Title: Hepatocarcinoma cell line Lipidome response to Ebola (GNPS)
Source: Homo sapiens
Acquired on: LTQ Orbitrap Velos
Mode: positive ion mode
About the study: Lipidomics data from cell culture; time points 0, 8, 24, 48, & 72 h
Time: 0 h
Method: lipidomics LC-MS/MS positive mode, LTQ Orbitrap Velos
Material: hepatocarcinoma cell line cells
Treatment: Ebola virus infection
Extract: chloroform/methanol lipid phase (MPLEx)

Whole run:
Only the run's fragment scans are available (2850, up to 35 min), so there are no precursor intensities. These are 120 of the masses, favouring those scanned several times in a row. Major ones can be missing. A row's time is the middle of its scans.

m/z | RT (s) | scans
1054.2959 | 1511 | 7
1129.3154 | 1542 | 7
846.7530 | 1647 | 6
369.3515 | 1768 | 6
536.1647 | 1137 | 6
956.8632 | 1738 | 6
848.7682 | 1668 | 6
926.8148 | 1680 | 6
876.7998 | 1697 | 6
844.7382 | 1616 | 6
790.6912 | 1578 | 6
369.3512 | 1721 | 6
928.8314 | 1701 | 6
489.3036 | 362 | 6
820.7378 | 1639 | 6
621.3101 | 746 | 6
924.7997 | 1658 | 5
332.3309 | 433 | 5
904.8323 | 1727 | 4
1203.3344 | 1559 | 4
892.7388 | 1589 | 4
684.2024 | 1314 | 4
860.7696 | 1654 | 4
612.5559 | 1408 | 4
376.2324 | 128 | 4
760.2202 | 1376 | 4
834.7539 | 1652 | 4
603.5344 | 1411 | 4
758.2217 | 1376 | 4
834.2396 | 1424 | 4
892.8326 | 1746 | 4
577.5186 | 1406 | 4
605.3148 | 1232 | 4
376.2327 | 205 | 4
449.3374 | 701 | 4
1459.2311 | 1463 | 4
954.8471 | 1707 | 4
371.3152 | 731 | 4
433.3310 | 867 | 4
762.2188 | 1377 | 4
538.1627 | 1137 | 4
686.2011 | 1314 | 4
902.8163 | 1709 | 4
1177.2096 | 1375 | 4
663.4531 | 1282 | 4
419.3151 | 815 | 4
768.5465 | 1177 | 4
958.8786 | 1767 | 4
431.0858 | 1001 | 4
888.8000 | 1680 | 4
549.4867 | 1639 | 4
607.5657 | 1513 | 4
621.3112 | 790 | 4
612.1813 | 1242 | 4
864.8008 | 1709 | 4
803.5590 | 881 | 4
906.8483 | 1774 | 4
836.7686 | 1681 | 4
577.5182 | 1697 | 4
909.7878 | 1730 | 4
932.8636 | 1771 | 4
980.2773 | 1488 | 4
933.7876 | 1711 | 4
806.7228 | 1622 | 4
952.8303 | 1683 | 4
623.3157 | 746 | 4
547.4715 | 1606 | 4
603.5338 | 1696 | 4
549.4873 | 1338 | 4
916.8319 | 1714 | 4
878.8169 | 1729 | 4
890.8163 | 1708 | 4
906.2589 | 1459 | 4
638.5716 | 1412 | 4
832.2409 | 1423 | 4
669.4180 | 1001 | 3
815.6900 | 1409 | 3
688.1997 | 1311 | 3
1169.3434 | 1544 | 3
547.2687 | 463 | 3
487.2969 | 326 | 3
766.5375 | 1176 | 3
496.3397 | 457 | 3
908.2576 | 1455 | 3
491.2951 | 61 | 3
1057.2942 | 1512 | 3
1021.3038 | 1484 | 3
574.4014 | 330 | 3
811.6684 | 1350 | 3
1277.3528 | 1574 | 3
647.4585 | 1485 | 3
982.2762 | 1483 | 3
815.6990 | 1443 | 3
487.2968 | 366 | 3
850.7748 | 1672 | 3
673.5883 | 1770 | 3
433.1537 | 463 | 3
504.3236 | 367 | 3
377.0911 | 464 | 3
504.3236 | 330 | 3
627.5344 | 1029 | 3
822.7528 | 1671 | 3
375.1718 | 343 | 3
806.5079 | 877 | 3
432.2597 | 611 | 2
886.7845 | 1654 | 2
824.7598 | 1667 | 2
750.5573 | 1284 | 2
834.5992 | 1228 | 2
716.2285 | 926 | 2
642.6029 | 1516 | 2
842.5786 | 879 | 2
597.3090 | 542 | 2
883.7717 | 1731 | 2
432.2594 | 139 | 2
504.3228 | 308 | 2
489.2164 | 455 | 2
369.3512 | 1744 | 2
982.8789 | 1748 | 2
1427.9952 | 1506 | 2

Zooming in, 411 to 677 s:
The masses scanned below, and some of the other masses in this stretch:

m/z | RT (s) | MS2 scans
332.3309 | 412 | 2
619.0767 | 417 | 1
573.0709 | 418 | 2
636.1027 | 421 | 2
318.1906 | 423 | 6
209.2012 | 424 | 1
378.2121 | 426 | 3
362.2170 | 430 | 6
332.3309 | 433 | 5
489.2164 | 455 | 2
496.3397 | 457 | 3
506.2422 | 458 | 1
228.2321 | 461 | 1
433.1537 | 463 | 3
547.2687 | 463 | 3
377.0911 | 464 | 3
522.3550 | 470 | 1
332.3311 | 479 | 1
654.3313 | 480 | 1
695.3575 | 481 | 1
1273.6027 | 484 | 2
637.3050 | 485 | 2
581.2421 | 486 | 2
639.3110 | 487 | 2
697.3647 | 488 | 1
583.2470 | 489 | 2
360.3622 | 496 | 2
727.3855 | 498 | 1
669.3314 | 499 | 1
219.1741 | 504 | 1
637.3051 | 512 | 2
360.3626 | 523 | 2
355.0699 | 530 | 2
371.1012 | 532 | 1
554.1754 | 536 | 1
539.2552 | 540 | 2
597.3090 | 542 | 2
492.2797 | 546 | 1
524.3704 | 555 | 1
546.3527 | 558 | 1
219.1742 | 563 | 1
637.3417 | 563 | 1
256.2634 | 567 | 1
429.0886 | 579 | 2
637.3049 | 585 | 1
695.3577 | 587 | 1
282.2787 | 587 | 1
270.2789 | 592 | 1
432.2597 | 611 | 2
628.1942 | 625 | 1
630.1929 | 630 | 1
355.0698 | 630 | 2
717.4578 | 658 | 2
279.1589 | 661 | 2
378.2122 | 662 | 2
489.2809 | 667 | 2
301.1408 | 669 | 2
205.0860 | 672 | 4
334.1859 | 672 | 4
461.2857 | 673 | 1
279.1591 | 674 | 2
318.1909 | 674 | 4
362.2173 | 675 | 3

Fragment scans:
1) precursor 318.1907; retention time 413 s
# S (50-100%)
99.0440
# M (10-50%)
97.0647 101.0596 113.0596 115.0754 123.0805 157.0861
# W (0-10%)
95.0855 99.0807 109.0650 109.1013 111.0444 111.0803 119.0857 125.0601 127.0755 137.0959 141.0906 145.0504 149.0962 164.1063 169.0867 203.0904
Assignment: C15H28NO6+; most likely C15H24O6 as [M+NH4]+. No structure assigned.
Peak formulas, by exact mass:
  169.0867 C9H13O3+
  157.0861 C8H13O3+
  145.0504 C6H9O4+
  141.0906 C8H13O2+
  137.0959 C9H13O+
  123.0805 C8H11O+
  115.0754 C6H11O2+
  113.0596 C6H9O2+
  111.0803 C7H11O+
  111.0444 C6H7O2+
  109.1013 C8H13+
  109.0650 C7H9O+
  101.0596 C5H9O2+
  99.0440 C5H7O2+
  97.0647 C6H9O+
  95.0855 C7H11+
Ranked candidates for C15H24O6 [M+NH4]+:
  11% CC=COC1C(C2COC(C)(C)O2)OC2OC(C)(C)OC21
  89% something else

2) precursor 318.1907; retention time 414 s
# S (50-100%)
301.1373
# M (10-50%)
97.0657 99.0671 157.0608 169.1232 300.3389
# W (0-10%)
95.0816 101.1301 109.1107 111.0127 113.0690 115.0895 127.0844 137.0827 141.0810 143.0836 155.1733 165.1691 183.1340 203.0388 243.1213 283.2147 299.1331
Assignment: The ion is C15H28NO6+. A better scan would help confirm this. Some main peaks are unassigned, so the spectrum may be mixed.

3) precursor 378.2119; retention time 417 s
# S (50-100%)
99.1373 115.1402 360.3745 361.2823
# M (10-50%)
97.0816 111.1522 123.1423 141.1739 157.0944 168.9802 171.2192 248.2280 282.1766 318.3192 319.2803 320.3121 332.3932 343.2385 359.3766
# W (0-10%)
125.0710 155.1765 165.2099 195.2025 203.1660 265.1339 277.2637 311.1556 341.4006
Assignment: Tentative composition C17H32NO8+. A better scan would help confirm this. Some main peaks are unassigned, so the spectrum may be mixed.

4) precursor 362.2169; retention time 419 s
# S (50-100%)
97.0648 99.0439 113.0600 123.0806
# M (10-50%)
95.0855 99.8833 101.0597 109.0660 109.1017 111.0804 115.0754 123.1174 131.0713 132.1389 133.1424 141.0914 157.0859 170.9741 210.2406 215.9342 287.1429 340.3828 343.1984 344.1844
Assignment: C17H32NO7+; most likely C17H28O7 as [M+NH4]+. No structure assigned.
Peak formulas, by exact mass:
  344.1844 C17H28O7+•
  343.1984 C17H29NO6+•
  157.0859 C8H13O3+
  141.0914 C8H13O2+
  131.0713 C6H11O3+
  123.1174 C9H15+
  123.0806 C8H11O+
  115.0754 C6H11O2+
  113.0600 C6H9O2+
  111.0804 C7H11O+
  109.1017 C8H13+
  101.0597 C5H9O2+
  99.0439 C5H7O2+
  97.0648 C6H9O+
  95.0855 C7H11+

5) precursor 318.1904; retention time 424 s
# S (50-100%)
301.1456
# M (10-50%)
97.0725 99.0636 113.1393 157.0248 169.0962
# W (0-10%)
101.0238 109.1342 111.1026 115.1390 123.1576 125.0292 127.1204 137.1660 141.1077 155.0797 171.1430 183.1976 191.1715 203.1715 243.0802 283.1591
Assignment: The ion is C15H28NO6+. A better scan would help confirm this. Some main peaks are unassigned, so the spectrum may be mixed.

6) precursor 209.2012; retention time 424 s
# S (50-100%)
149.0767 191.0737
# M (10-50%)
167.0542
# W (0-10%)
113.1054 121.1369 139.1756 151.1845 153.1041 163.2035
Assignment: Likely siloxane background ion. A better scan would help confirm this.

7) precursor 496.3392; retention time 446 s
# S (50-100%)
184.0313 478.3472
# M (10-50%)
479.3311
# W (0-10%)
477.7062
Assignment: The ion is C24H51NO7P+. Some main peaks are unassigned, so the spectrum may be mixed.

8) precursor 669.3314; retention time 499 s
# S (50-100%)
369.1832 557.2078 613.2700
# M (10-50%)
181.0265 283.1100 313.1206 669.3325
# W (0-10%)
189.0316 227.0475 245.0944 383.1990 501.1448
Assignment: Formula candidates: C34H55O9P2+, score 0.12. Mass differences fit C4H8 to 613.2700.

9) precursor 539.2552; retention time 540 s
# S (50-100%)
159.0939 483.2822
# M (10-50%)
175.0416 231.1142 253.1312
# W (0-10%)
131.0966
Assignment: Formula candidates: C23H44N2O8PS+, score 0.11.

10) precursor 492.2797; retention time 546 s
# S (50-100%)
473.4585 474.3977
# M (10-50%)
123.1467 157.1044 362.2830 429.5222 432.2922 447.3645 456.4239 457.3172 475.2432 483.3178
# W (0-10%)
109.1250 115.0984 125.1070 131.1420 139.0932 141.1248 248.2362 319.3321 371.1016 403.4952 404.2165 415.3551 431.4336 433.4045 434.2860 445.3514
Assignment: Fragments with one fitting formula: 125.1070 C7H13N2+, 115.0984 C4H11N4+.

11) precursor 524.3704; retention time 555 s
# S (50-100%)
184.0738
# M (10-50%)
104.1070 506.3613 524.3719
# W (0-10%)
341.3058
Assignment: Lipid: LPC 18:0 (C26H54NO7P, [M+H]+). The spectrum gives chain length, not branching or attachment site.
Peak formulas, by exact mass:
  524.3719 precursor
  506.3613 C26H53NO6P+
  184.0738 C5H15NO4P+
  104.1070 C5H14NO+

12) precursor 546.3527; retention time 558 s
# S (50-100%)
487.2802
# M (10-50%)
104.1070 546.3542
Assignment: Comes out with scan 11, and together they fit one molecule, C26H54NO7P, as [M+H]+ there and [M+Na]+ here. Likely the lipid LPC 18:0 (C26H54NO7P, [M+Na]+).
Peak formulas, by exact mass:
  546.3542 precursor
  487.2802 C23H45NaO7P+
  104.1070 C5H14NO+

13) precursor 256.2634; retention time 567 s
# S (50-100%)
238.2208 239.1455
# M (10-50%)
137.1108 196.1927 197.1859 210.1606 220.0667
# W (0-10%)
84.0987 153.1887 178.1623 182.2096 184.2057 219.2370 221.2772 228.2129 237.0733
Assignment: Tentative composition C16H34NO+. Some main peaks are unassigned, so the spectrum may be mixed.

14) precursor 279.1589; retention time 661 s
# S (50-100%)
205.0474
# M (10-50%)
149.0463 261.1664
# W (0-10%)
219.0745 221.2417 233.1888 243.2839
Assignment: The ion is C16H23O4+. A better scan would help confirm this. Some main peaks are unassigned, so the spectrum may be mixed.

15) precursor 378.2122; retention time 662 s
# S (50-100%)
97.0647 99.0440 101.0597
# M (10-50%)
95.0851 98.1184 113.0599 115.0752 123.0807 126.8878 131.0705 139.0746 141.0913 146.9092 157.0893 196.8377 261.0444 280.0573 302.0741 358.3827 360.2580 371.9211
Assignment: Tentative composition C17H32NO8+. This spectrum alone may not be enough to confirm it.
Peak formulas, by exact mass:
  157.0893 C11H11N+•
  141.0913 C8H13O2+
  139.0746 C8H11O2+
  131.0705 C6H11O3+
  123.0807 C8H11O+
  115.0752 C6H11O2+
  113.0599 C6H9O2+
  101.0597 C5H9O2+
  99.0440 C5H7O2+
  97.0647 C6H9O+
  95.0851 C7H11+

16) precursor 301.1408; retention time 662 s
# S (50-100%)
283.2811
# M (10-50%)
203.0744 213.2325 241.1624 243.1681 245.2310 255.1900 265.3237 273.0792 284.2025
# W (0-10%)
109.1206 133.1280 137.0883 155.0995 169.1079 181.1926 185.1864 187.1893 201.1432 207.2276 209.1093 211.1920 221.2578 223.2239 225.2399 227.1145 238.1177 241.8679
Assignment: Tentative composition C16H22NaO4+. A better scan would help confirm this. Some main peaks are unassigned, so the spectrum may be mixed.

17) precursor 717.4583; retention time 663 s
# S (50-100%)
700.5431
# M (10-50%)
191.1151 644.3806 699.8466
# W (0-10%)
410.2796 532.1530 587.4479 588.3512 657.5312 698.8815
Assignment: Tentative composition C42H61N4O6+. This ion alone may not settle the call. Some main peaks are unassigned, so the spectrum may be mixed.

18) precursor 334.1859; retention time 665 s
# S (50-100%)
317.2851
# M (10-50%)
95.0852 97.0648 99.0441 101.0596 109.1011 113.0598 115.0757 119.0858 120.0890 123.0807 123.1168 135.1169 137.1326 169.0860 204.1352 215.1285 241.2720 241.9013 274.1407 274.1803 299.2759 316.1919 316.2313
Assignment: Tentative composition C15H28NO7+. A better scan would help confirm this.
Peak formulas, by exact mass:
  215.1285 C11H19O4+
  169.0860 C9H13O3+
  137.1326 C10H17+
  135.1169 C10H15+
  123.1168 C9H15+
  123.0807 C8H11O+
  119.0858 C9H11+
  115.0757 C6H11O2+
  113.0598 C6H9O2+
  109.1011 C8H13+
  101.0596 C5H9O2+
  99.0441 C5H7O2+
  97.0648 C6H9O+
  95.0852 C7H11+

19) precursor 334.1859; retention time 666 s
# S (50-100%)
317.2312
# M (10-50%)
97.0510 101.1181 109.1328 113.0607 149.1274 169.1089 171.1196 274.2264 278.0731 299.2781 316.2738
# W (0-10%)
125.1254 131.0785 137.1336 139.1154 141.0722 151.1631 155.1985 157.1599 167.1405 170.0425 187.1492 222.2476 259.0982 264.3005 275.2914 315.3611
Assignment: The ion is C15H28NO7+. A better scan would help confirm this. Some main peaks are unassigned, so the spectrum may be mixed.

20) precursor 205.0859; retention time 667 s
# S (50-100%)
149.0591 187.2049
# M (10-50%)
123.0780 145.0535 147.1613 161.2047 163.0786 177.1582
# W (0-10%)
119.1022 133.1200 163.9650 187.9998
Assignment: Tentative composition C12H13O3+. Some main peaks are unassigned, so the spectrum may be mixed.

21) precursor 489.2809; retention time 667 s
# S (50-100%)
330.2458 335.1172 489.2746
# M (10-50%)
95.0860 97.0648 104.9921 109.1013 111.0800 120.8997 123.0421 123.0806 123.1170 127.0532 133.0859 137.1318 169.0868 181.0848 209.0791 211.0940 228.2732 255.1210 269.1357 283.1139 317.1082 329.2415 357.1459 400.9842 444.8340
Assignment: Fragments with one fitting formula: 133.0859 C6H13O3+, 123.1170 C9H15+, 123.0806 C8H11O+, 109.1013 C8H13+, 97.0648 C6H9O+, 95.0860 C7H11+. Often a marker: 133.0859 (polyethylene glycol unit); isomers are possible.

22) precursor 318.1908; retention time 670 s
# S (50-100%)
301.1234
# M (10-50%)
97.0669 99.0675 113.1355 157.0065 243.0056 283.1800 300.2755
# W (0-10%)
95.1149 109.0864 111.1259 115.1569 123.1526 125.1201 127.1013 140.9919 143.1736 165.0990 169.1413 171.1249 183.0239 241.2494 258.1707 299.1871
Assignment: The ion is C15H28NO6+. A better scan would help confirm this. Some main peaks are unassigned, so the spectrum may be mixed.

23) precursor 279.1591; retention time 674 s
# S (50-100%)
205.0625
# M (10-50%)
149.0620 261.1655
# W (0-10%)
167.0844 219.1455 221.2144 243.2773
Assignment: The ion is C16H23O4+. A better scan would help confirm this. Some main peaks are unassigned, so the spectrum may be mixed.

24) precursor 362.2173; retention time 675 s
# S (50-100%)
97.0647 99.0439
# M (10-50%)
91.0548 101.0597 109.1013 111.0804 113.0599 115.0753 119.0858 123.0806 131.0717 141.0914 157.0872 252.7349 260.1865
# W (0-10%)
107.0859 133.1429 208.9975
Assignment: C17H32NO7+; most likely C17H28O7 as [M+NH4]+. No structure assigned.
Peak formulas, by exact mass:
  260.1865 C13H26NO4+
  141.0914 C8H13O2+
  123.0806 C8H11O+
  119.0858 C9H11+
  115.0753 C6H11O2+
  113.0599 C6H9O2+
  111.0804 C7H11O+
  109.1013 C8H13+
  107.0859 C8H11+
  101.0597 C5H9O2+
  99.0439 C5H7O2+
  97.0647 C6H9O+
  91.0548 C7H7+

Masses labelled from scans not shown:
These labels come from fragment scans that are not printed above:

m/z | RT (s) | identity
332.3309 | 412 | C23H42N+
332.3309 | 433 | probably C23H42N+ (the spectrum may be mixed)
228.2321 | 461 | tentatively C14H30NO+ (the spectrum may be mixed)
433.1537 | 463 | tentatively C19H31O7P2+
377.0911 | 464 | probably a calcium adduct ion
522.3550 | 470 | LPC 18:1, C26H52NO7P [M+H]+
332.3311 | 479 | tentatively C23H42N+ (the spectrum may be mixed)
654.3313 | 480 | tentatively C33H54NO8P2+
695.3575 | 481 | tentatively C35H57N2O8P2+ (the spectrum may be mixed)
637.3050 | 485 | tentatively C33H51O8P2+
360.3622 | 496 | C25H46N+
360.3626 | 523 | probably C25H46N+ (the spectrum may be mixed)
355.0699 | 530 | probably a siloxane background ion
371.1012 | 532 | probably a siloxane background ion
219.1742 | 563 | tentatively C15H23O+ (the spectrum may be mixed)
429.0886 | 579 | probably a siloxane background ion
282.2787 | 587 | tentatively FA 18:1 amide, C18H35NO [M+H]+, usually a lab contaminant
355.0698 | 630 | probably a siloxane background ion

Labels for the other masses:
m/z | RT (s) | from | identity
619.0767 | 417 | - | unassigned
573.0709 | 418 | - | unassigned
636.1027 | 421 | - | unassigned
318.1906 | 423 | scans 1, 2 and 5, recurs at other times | probably C15H24O6 [M+NH4]+ (perhaps background, or a peak's tail)
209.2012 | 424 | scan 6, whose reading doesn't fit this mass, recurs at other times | unassigned (perhaps background, or a peak's tail)
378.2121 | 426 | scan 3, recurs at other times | tentatively C17H32NO8+ (the spectrum may be mixed) (perhaps background, or a peak's tail)
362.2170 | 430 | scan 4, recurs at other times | probably C17H28O7 [M+NH4]+ (perhaps background, or a peak's tail)
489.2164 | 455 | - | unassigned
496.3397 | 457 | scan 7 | probably C24H51NO7P+ (the spectrum may be mixed)
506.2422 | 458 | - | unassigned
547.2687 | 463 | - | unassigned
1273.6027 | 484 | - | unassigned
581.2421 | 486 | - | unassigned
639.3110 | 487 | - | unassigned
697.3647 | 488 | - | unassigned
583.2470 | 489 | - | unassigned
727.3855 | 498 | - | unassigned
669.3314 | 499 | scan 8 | unassigned
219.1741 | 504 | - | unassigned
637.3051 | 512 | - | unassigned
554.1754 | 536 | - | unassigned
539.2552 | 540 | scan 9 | unassigned
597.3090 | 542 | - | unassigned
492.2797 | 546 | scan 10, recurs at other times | unassigned (perhaps background, or a peak's tail)
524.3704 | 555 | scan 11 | LPC 18:0, C26H54NO7P [M+H]+
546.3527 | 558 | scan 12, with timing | probably [M+Na]+ of the molecule that gives 524.3704 (LPC 18:0)
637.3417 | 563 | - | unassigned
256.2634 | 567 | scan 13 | tentatively C16H34NO+ (the spectrum may be mixed)
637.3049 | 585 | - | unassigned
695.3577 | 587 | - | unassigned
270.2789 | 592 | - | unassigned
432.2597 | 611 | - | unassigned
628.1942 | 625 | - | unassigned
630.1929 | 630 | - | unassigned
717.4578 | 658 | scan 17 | tentatively C42H61N4O6+ (the spectrum may be mixed)
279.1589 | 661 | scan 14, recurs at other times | probably C16H23O4+ (the spectrum may be mixed) (perhaps background, or a peak's tail)
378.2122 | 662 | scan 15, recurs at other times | tentatively C17H32NO8+ (perhaps background, or a peak's tail)
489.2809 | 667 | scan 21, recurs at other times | unassigned (perhaps background, or a peak's tail)
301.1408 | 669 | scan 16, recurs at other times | tentatively C16H22NaO4+ (the spectrum may be mixed) (perhaps background, or a peak's tail)
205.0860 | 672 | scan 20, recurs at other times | tentatively C12H13O3+ (the spectrum may be mixed) (perhaps background, or a peak's tail)
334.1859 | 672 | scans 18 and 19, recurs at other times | tentatively C15H28NO7+ (perhaps background, or a peak's tail)
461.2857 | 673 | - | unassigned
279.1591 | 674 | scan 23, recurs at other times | probably C16H23O4+ (the spectrum may be mixed) (perhaps background, or a peak's tail)
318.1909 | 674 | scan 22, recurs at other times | probably C15H28NO6+ (the spectrum may be mixed) (perhaps background, or a peak's tail)
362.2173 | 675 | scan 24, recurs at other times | probably C17H28O7 [M+NH4]+ (perhaps background, or a peak's tail)

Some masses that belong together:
- At 555 s, 2 masses probably come from one molecule, LPC 18:0 (C26H54NO7P): 524.3704 [M+H]+ and 546.3527 [M+Na]+.